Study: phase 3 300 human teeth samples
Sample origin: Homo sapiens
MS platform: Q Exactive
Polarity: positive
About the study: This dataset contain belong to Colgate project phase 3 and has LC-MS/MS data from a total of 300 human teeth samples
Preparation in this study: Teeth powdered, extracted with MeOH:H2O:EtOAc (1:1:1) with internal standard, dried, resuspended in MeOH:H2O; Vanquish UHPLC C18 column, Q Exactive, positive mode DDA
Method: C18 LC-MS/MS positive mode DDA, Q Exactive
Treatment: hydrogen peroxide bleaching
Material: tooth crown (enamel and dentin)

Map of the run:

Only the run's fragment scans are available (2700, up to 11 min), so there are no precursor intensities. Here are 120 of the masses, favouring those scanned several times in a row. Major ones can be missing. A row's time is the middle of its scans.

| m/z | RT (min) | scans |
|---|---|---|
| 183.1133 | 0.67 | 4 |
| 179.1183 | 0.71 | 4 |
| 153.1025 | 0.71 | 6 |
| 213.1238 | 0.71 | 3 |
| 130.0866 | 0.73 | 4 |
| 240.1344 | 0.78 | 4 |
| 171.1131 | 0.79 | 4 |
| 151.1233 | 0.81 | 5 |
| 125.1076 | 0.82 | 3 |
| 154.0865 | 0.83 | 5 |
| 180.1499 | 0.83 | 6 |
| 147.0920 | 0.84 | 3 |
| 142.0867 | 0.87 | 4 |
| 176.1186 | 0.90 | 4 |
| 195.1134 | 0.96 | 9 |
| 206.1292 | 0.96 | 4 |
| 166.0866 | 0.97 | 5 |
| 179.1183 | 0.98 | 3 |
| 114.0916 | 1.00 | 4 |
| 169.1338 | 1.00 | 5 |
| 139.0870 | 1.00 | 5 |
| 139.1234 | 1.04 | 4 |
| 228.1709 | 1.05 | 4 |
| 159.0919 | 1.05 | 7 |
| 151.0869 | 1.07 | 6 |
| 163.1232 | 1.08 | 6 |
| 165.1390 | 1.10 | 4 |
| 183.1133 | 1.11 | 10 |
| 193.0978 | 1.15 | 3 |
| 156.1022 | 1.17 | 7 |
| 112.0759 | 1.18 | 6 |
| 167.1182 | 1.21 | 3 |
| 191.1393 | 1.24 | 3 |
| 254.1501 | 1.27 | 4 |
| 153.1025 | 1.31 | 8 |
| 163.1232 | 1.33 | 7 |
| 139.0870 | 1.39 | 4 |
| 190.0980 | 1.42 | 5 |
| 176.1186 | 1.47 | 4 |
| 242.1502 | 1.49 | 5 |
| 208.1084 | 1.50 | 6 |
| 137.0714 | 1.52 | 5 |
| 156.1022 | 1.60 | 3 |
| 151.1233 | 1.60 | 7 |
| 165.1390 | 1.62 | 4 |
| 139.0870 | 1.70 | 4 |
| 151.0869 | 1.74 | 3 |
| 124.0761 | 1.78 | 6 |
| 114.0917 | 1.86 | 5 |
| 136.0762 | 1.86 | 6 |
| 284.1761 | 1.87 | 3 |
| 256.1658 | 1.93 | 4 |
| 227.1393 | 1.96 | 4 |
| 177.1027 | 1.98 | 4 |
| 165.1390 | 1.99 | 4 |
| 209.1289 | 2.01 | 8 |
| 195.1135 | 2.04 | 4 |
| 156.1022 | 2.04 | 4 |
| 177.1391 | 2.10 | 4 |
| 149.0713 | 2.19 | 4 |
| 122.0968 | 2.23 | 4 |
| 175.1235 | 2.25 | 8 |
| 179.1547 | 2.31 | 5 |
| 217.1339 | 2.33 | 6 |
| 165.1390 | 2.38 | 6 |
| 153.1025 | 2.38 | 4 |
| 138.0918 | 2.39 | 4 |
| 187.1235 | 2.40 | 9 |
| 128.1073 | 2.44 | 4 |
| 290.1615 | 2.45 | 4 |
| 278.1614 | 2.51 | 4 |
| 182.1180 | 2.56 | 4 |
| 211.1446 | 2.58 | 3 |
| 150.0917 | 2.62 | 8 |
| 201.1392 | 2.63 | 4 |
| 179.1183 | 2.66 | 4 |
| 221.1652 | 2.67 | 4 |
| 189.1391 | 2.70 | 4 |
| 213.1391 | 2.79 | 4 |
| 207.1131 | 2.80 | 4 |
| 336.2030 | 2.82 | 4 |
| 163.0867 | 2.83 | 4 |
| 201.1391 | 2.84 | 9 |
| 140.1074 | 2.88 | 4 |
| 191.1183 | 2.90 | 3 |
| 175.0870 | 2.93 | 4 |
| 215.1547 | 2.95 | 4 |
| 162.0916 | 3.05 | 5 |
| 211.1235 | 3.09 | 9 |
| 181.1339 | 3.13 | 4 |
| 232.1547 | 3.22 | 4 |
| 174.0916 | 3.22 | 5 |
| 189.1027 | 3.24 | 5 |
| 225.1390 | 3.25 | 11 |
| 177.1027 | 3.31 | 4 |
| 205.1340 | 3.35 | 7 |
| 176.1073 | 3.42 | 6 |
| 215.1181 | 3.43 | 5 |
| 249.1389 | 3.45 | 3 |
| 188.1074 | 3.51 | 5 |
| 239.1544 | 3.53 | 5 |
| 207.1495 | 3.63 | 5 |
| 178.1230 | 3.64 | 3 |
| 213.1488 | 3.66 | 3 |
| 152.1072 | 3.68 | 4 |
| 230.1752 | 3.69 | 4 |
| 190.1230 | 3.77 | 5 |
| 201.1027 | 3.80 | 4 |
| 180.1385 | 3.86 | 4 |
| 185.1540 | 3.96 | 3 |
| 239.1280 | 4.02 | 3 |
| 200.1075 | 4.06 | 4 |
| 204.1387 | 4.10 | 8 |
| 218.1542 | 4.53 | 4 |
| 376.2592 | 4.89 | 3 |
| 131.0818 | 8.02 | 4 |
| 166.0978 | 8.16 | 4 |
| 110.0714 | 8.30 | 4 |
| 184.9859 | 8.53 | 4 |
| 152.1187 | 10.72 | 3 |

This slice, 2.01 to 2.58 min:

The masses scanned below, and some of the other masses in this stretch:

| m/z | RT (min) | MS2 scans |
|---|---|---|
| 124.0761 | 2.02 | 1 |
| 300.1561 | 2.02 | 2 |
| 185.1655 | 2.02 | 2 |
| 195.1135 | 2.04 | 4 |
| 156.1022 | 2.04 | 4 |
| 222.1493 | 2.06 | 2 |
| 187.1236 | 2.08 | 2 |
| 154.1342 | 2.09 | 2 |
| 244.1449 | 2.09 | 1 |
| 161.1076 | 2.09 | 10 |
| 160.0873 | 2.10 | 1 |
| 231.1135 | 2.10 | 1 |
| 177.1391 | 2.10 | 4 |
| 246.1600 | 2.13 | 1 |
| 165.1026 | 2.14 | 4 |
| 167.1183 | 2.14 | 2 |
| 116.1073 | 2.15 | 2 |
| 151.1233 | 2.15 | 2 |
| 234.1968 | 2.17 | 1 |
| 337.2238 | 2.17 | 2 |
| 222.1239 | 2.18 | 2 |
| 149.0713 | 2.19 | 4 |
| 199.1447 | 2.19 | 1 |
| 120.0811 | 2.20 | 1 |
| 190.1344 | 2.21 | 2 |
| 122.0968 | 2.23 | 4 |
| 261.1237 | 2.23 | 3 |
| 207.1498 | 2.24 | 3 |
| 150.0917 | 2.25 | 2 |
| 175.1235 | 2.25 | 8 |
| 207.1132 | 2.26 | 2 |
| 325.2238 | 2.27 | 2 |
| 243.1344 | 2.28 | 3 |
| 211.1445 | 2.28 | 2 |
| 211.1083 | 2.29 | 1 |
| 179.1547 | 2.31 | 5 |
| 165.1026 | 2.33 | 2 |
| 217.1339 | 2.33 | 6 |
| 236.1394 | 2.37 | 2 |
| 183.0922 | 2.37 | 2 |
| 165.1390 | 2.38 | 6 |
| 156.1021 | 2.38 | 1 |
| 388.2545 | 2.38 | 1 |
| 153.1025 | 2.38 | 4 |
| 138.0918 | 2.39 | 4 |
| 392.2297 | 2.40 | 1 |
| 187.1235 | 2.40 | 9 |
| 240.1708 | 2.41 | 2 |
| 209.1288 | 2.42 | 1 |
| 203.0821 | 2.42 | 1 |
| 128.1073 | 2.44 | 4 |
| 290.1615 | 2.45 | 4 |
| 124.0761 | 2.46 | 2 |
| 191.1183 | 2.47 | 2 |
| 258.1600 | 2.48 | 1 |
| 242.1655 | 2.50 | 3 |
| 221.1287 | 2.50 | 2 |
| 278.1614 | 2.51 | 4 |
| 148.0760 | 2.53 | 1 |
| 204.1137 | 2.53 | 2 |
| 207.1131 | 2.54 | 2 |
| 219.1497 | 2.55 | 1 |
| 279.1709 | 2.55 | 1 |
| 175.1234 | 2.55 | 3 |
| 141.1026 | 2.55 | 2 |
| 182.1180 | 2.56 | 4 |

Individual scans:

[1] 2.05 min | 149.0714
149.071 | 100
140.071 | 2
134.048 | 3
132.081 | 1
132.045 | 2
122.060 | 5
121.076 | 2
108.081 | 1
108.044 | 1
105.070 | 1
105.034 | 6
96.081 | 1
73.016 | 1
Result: The ion is C8H9N2O+. Estimated probability 1.00.
Fragment ions:
- 105.034 = C7H5O+
- 108.044 = C6H6NO+
- 121.076 = C7H9N2+
- 122.060 = C7H8NO+
- 132.045 = C8H6NO+
- 134.048 = C7H6N2O+•
- 149.071 = precursor

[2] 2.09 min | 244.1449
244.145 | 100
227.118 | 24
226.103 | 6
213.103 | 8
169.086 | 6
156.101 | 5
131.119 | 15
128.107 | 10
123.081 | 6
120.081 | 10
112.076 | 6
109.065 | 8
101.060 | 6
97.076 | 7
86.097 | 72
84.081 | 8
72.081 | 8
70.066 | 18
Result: Ion formula probably C14H18N3O+. Estimated probability 0.88.
Fragment ions:
- 70.066 = C4H8N+
- 72.081 = C4H10N+
- 84.081 = C5H10N+
- 86.097 = C5H12N+
- 97.076 = C5H9N2+
- 109.065 = C7H9O+
- 112.076 = C6H10NO+
- 120.081 = C8H10N+
- 123.081 = C8H11O+
- 128.107 = C7H14NO+
- 213.103 = C13H13N2O+
- 227.118 = C14H15N2O+
- 244.145 = precursor

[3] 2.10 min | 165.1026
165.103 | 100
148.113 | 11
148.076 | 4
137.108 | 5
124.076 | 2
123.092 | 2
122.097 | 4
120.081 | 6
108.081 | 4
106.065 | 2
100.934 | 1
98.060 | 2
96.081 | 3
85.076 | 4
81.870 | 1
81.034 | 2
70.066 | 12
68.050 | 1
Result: The ion is C9H13N2O+. Estimated probability 0.99.
Fragment ions:
- 68.050 = C4H6N+
- 70.066 = C4H8N+
- 81.034 = C5H5O+
- 85.076 = C4H9N2+
- 96.081 = C6H10N+
- 98.060 = C5H8NO+
- 106.065 = C7H8N+
- 108.081 = C7H10N+
- 120.081 = C8H10N+
- 122.097 = C8H12N+
- 123.092 = C7H11N2+
- 124.076 = C7H10NO+
- 137.108 = C8H13N2+
- 148.076 = C9H10NO+
- 165.103 = precursor

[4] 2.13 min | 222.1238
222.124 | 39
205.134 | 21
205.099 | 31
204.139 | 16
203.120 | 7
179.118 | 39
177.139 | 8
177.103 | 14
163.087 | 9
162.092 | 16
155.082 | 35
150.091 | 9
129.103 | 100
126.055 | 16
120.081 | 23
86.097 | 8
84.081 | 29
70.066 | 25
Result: The ion is C11H16N3O2+. Estimated probability 0.98.
Fragment ions:
- 70.066 = C4H8N+
- 84.081 = C5H10N+
- 86.097 = C5H12N+
- 120.081 = C8H10N+
- 126.055 = C6H8NO2+
- 129.103 = C6H13N2O+
- 150.091 = C9H12NO+
- 155.082 = C7H11N2O2+
- 162.092 = C10H12NO+
- 163.087 = C9H11N2O+
- 177.103 = C10H13N2O+
- 179.118 = C10H15N2O+
- 205.099 = C11H13N2O2+
- 222.124 = precursor

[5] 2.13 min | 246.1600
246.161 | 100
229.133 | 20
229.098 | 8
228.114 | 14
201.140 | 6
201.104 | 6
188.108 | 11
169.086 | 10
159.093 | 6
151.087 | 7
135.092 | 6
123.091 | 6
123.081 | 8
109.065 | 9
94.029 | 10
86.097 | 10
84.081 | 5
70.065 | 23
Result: Ion formula probably C14H20N3O+. This ion alone may not settle the call. Estimated probability 0.60.
Fragment ions:
- 70.065 = C4H8N+
- 84.081 = C5H10N+
- 86.097 = C5H12N+
- 94.029 = C5H4NO+
- 109.065 = C7H9O+
- 123.081 = C8H11O+
- 123.091 = C7H11N2+
- 135.092 = C8H11N2+
- 151.087 = C8H11N2O+
- 159.093 = C10H11N2+
- 188.108 = C12H14NO+
- 201.104 = C12H13N2O+
- 229.133 = C14H17N2O+
- 246.161 = precursor

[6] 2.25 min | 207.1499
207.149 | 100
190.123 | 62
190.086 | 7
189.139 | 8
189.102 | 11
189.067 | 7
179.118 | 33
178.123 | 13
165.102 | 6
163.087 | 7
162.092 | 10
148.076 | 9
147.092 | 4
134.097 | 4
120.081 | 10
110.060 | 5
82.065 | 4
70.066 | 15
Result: The ion is C12H19N2O+. Estimated probability 0.91.
Fragment ions:
- 70.066 = C4H8N+
- 82.065 = C5H8N+
- 110.060 = C6H8NO+
- 120.081 = C8H10N+
- 134.097 = C9H12N+
- 147.092 = C9H11N2+
- 148.076 = C9H10NO+
- 162.092 = C10H12NO+
- 163.087 = C9H11N2O+
- 165.102 = C9H13N2O+
- 178.123 = C11H16NO+
- 179.118 = C10H15N2O+
- 189.139 = C12H17N2+
- 190.123 = C12H16NO+
- 207.149 = precursor

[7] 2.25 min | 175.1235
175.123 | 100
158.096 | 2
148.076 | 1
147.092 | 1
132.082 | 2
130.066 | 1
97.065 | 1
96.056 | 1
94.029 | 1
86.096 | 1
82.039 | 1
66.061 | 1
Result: The ion is C11H15N2+. Estimated probability 0.99.
Possible structures for C11H16N2O [M+H-H2O]+ (probability):
- tocainide, Cc1cccc(C)c1NC(=O)C(C)N 0.15
- other 0.85
Fragment ions:
- 86.096 = C5H12N+
- 130.066 = C9H8N+
- 132.082 = C9H10N+
- 147.092 = C9H11N2+
- 158.096 = C11H12N+
- 175.123 = precursor

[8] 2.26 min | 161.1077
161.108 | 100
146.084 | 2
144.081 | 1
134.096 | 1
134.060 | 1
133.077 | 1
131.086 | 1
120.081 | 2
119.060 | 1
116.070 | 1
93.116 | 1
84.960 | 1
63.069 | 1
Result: The ion is C10H13N2+. Estimated probability 0.98.
Fragment ions:
- 119.060 = C7H7N2+
- 120.081 = C8H10N+
- 133.077 = C8H9N2+
- 134.096 = C9H12N+
- 144.081 = C10H10N+
- 146.084 = C9H10N2+•
- 161.108 = precursor

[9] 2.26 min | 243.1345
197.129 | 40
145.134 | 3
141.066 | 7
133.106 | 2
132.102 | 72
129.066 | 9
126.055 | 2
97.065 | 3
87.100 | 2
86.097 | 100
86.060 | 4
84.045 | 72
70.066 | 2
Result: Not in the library, but it fragments like Pyroglutamylvaline (CC(C)C(NC(=O)C1CCC(=O)N1)C(=O)O) offset by +14.0157 = +CH2. Likely C11H18N2O4, observed as [M+H]+. Likely change: one more CH2 (methylated form or homolog). Treat the relationship as a lead only.
Fragment ions:
- 70.066 = C4H8N+
- 84.045 = C4H6NO+
- 86.097 = C5H12N+
- 129.066 = C5H9N2O2+
- 132.102 = C6H14NO2+
- 197.129 = C10H17N2O2+

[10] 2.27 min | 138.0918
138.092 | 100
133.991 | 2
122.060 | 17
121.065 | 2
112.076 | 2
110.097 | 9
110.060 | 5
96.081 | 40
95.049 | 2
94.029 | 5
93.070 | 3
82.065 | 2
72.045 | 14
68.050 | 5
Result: The ion is C8H12NO+. Estimated probability 0.99.
Possible structures for C8H11NO [M+H]+ (probability):
- 2-Acetyl-1-ethylpyrrole, CCn1cccc1C(C)=O 0.15
- other 0.85
Fragment ions:
- 68.050 = C4H6N+
- 72.045 = C3H6NO+
- 82.065 = C5H8N+
- 93.070 = C7H9+
- 94.029 = C5H4NO+
- 95.049 = C6H7O+
- 96.081 = C6H10N+
- 110.060 = C6H8NO+
- 110.097 = C7H12N+
- 112.076 = C6H10NO+
- 121.065 = C8H9O+
- 122.060 = C7H8NO+
- 138.092 = precursor

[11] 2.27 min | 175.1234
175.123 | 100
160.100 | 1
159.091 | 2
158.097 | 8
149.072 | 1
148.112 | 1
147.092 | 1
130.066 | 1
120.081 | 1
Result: Ion formula probably C11H15N2+. Estimated probability 0.61.
Possible structures for C11H14N2 [M+H]+ (probability):
- 1,2,3,5,6,7-hexahydrodicyclopenta[b,e]pyridin-8-amine, Nc1c2c(nc3c1CCC3)CCC2 0.29
- N'-(2,6-diethylphenyl)methanediimine, CCc1cccc(CC)c1N=C=N 0.05
- other 0.66
Fragment ions:
- 120.081 = C8H10N+
- 130.066 = C9H8N+
- 147.092 = C9H11N2+
- 148.112 = C10H14N+
- 158.097 = C11H12N+
- 159.091 = C10H11N2+
- 175.123 = precursor

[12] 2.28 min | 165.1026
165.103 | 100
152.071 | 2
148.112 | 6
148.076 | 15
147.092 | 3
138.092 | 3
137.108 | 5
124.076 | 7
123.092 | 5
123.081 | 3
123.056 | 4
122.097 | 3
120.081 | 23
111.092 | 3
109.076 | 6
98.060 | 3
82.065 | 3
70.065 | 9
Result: The ion is C9H13N2O+. Estimated probability 0.98.
Fragment ions:
- 70.065 = C4H8N+
- 82.065 = C5H8N+
- 98.060 = C5H8NO+
- 109.076 = C6H9N2+
- 111.092 = C6H11N2+
- 120.081 = C8H10N+
- 122.097 = C8H12N+
- 123.056 = C6H7N2O+
- 123.081 = C8H11O+
- 123.092 = C7H11N2+
- 124.076 = C7H10NO+
- 137.108 = C8H13N2+
- 138.092 = C8H12NO+
- 147.092 = C9H11N2+
- 148.076 = C9H10NO+
- 165.103 = precursor

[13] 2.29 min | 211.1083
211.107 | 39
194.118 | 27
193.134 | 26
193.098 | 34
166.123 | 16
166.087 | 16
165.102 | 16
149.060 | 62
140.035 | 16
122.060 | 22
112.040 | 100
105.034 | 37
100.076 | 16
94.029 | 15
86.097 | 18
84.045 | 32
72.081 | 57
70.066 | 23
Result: The ion is C10H15N2O3+. Estimated probability 1.00.
Fragment ions:
- 70.066 = C4H8N+
- 72.081 = C4H10N+
- 84.045 = C4H6NO+
- 86.097 = C5H12N+
- 94.029 = C5H4NO+
- 100.076 = C5H10NO+
- 105.034 = C7H5O+
- 112.040 = C5H6NO2+
- 122.060 = C7H8NO+
- 140.035 = C6H6NO3+
- 149.060 = C9H9O2+
- 165.102 = C9H13N2O+
- 166.087 = C9H12NO2+
- 193.098 = C10H13N2O2+
- 211.107 = precursor

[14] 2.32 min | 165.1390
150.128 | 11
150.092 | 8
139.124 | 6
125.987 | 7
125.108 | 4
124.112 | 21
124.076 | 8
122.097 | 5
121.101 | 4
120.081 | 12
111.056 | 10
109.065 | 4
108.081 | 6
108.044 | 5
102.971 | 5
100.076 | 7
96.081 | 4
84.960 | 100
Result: Ion formula probably C10H17N2+. A better scan would help confirm this. Much of the strong signal is not assigned to this ion.

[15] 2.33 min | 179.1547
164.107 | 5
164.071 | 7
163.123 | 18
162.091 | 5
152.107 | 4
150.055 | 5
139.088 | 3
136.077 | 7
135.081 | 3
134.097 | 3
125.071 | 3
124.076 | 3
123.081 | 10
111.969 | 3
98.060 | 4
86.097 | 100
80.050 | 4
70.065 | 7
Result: The ion is C11H19N2+. A better scan would help confirm this. Estimated probability 0.96.
Fragment ions:
- 70.065 = C4H8N+
- 86.097 = C5H12N+
- 163.123 = C10H15N2+

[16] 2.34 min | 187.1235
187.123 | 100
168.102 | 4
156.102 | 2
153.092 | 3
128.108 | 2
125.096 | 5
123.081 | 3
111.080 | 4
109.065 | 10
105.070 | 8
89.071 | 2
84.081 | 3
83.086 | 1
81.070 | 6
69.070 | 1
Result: Fragments with one fitting formula: 105.070 C8H9+, 83.086 C6H11+, 81.070 C6H9+, 69.070 C5H9+.

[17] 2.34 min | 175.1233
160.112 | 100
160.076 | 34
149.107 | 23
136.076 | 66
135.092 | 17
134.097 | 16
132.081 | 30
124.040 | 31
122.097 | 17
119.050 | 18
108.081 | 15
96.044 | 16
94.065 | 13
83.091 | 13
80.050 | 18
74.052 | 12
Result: Ion formula probably C11H15N2+.

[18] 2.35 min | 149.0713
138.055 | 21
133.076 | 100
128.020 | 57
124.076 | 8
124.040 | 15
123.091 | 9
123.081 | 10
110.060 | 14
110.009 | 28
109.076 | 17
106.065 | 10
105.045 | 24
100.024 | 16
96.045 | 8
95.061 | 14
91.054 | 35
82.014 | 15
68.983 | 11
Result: Ion formula probably C8H9N2O+.

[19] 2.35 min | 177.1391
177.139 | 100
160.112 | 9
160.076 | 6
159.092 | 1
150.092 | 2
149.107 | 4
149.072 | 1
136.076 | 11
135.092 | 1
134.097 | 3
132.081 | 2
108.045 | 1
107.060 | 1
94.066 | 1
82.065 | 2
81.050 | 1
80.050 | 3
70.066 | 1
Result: Likely formula C11H16N2 ([M+H]+, ion C11H17N2+). Estimated probability 0.85.
Fragment ions:
- 70.066 = C4H8N+
- 80.050 = C5H6N+
- 82.065 = C5H8N+
- 94.066 = C6H8N+
- 107.060 = C6H7N2+
- 132.081 = C9H10N+
- 134.097 = C9H12N+
- 135.092 = C8H11N2+
- 149.107 = C9H13N2+
- 160.112 = C11H14N+
- 177.139 = precursor

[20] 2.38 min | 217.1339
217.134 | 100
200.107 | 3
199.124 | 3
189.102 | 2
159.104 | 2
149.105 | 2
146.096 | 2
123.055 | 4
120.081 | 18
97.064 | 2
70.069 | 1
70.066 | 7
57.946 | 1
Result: Likely formula C13H16N2O ([M+H]+, ion C13H17N2O+). Estimated probability 0.81.
Fragment ions:
- 70.066 = C4H8N+
- 97.064 = C6H9O+
- 120.081 = C8H10N+
- 123.055 = C6H7N2O+
- 146.096 = C10H12N+
- 189.102 = C11H13N2O+
- 199.124 = C13H15N2+
- 200.107 = C13H14NO+
- 217.134 = precursor

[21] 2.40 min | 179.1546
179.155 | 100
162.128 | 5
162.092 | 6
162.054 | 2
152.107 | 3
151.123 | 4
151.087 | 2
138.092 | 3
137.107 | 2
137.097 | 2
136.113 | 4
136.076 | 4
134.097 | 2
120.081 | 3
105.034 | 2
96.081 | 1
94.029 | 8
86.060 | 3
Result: Ion formula probably C11H19N2+.

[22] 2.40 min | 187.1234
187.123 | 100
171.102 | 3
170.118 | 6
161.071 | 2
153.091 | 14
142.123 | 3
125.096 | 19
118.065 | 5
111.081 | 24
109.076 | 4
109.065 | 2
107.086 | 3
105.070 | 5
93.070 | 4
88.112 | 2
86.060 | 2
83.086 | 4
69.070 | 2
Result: Neutral losses: C6H6 to 109.076. Fragments with one fitting formula: 118.065 C8H8N+, 109.076 C6H9N2+, 107.086 C8H11+, 105.070 C8H9+, 93.070 C7H9+, 83.086 C6H11+, 69.070 C5H9+.

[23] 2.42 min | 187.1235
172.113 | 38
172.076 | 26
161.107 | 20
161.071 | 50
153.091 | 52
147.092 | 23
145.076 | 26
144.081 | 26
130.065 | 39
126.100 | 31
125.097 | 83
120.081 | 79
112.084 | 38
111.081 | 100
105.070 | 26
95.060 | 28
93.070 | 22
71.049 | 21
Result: Neutral losses: C3H6 to 145.076. Fragments with one fitting formula: 172.113 C12H14N+, 147.092 C9H11N2+, 145.076 C9H9N2+, 144.081 C10H10N+, 130.065 C9H8N+, 120.081 C8H10N+, 105.070 C8H9+, 95.060 C5H7N2+, 93.070 C7H9+. Possible markers: 130.065 (indole methylene), 120.081 (phenylalanine immonium).

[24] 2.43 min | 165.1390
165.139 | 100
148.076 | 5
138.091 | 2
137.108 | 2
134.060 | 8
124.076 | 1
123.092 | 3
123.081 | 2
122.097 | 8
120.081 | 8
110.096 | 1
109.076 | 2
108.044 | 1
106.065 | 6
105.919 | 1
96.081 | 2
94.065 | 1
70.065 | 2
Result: Ion formula probably C10H17N2+. Estimated probability 0.82.
Possible structures for C10H16N2 [M+H]+ (probability):
- C1=C(C2=NCCCC2)CCCN1 0.11
- other 0.89
Fragment ions:
- 70.065 = C4H8N+
- 94.065 = C6H8N+
- 96.081 = C6H10N+
- 106.065 = C7H8N+
- 109.076 = C6H9N2+
- 110.096 = C7H12N+
- 120.081 = C8H10N+
- 122.097 = C8H12N+
- 123.092 = C7H11N2+
- 137.108 = C8H13N2+
- 165.139 = precursor

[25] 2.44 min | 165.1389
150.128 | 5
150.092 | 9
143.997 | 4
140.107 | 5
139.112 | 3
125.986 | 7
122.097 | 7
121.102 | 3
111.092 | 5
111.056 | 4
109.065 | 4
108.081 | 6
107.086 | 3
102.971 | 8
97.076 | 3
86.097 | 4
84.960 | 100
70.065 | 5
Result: Ion formula probably C10H17N2+. A better scan would help confirm this. Much of the strong signal is not assigned to this ion.

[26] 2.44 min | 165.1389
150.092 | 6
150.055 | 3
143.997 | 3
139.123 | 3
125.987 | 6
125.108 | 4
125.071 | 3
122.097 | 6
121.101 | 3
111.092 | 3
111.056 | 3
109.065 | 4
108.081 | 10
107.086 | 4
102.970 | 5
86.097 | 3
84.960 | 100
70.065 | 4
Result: Ion formula probably C10H17N2+. A better scan would help confirm this. Much of the strong signal is not assigned to this ion.

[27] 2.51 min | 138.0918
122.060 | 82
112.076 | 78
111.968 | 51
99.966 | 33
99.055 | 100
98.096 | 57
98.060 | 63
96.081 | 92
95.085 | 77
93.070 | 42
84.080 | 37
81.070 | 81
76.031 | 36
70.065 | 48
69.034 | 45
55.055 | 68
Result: The ion is C8H12NO+. A better scan would help confirm this. Estimated probability 0.94.
Fragment ions:
- 55.055 = C4H7+
- 69.034 = C4H5O+
- 70.065 = C4H8N+
- 76.031 = C6H4+•
- 81.070 = C6H9+
- 84.080 = C5H10N+
- 93.070 = C7H9+
- 95.085 = C7H11+
- 96.081 = C6H10N+
- 98.060 = C5H8NO+
- 112.076 = C6H10NO+
- 122.060 = C7H8NO+

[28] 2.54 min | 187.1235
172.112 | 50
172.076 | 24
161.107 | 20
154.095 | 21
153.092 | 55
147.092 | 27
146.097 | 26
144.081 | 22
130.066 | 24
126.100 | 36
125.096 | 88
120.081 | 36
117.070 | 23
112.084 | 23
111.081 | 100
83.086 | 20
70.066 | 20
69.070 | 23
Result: Fragments with one fitting formula: 172.112 C12H14N+, 147.092 C9H11N2+, 146.097 C10H12N+, 144.081 C10H10N+, 130.066 C9H8N+, 120.081 C8H10N+, 117.070 C9H9+, 83.086 C6H11+, 69.070 C5H9+. Possible markers: 130.066 (indole methylene), 120.081 (phenylalanine immonium).

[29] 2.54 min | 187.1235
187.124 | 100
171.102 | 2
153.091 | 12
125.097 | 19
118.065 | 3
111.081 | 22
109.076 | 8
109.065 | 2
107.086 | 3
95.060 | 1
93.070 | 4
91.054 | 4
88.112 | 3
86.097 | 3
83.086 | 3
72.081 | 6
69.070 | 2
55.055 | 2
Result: Ion formula probably C12H15N2+. The call may need more than this one scan.

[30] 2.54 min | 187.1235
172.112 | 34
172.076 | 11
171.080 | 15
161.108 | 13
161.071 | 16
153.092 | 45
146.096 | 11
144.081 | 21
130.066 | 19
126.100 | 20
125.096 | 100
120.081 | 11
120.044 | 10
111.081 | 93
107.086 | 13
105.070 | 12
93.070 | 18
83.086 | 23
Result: Fragments with one fitting formula: 172.112 C12H14N+, 161.108 C10H13N2+, 146.096 C10H12N+, 144.081 C10H10N+, 130.066 C9H8N+, 120.081 C8H10N+, 107.086 C8H11+, 105.070 C8H9+, 93.070 C7H9+, 83.086 C6H11+. Possible markers: 130.066 (indole methylene).

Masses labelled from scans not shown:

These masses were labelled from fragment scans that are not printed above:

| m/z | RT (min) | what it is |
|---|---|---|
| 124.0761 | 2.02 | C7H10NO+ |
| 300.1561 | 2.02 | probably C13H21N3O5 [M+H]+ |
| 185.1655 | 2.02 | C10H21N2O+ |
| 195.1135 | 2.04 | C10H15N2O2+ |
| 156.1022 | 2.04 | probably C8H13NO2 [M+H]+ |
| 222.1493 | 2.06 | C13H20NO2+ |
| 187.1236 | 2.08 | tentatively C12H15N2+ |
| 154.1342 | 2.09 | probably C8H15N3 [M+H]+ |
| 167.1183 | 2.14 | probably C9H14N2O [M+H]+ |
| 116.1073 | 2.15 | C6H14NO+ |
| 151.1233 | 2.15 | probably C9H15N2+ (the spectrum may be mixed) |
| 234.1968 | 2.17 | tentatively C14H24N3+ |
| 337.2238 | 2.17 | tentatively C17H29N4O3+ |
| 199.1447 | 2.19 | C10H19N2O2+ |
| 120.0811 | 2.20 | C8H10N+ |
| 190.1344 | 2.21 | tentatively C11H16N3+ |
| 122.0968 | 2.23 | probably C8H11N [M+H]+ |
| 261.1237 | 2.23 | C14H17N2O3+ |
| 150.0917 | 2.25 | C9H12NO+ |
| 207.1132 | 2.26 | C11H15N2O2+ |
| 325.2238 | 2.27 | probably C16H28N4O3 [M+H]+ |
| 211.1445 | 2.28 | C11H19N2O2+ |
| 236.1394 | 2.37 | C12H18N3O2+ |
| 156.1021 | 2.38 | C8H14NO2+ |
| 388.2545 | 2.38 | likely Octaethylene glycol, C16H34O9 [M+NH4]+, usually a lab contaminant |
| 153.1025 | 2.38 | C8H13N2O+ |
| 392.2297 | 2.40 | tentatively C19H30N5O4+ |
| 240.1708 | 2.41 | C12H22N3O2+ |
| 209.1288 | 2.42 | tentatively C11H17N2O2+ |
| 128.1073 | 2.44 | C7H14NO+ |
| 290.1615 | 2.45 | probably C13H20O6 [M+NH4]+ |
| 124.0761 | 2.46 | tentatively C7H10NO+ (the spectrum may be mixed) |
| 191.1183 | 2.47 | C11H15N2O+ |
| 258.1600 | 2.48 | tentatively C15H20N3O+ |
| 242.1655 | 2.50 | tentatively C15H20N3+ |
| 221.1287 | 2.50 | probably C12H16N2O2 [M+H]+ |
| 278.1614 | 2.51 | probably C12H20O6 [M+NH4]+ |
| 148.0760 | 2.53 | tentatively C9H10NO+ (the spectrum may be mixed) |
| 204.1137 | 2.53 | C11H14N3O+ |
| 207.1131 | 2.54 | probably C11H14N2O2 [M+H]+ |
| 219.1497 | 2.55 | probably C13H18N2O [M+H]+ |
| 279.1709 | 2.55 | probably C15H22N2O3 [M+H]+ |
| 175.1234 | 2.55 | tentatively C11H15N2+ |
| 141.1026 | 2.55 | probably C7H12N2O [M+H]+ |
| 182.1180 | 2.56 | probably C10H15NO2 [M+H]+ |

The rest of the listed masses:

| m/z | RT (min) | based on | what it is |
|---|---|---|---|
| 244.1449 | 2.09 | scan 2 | tentatively C14H18N3O+ |
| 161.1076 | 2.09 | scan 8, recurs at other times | C10H13N2+ (perhaps background, or a peak's tail) |
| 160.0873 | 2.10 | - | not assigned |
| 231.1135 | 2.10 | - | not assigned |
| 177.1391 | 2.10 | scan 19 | probably C11H16N2 [M+H]+ |
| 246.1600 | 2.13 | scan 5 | tentatively C14H20N3O+ |
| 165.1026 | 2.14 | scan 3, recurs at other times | C9H13N2O+ (perhaps background, or a peak's tail) |
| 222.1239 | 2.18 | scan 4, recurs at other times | C11H16N3O2+ (perhaps background, or a peak's tail) |
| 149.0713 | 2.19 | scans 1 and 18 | C8H9N2O+ |
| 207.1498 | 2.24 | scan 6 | C12H19N2O+ |
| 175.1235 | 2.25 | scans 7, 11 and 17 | C11H15N2+ |
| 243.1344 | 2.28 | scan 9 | probably C11H18N2O4 [M+H]+ |
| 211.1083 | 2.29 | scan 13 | C10H15N2O3+ |
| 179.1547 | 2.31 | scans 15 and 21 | probably C11H19N2+ |
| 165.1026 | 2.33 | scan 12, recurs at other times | C9H13N2O+ (perhaps background, or a peak's tail) |
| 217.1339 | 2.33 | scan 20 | probably C13H16N2O [M+H]+ |
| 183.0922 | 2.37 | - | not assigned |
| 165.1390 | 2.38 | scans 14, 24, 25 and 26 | tentatively C10H17N2+ (the spectrum may be mixed) |
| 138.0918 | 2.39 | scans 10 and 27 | C8H12NO+ |
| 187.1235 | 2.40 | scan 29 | tentatively C12H15N2+ |
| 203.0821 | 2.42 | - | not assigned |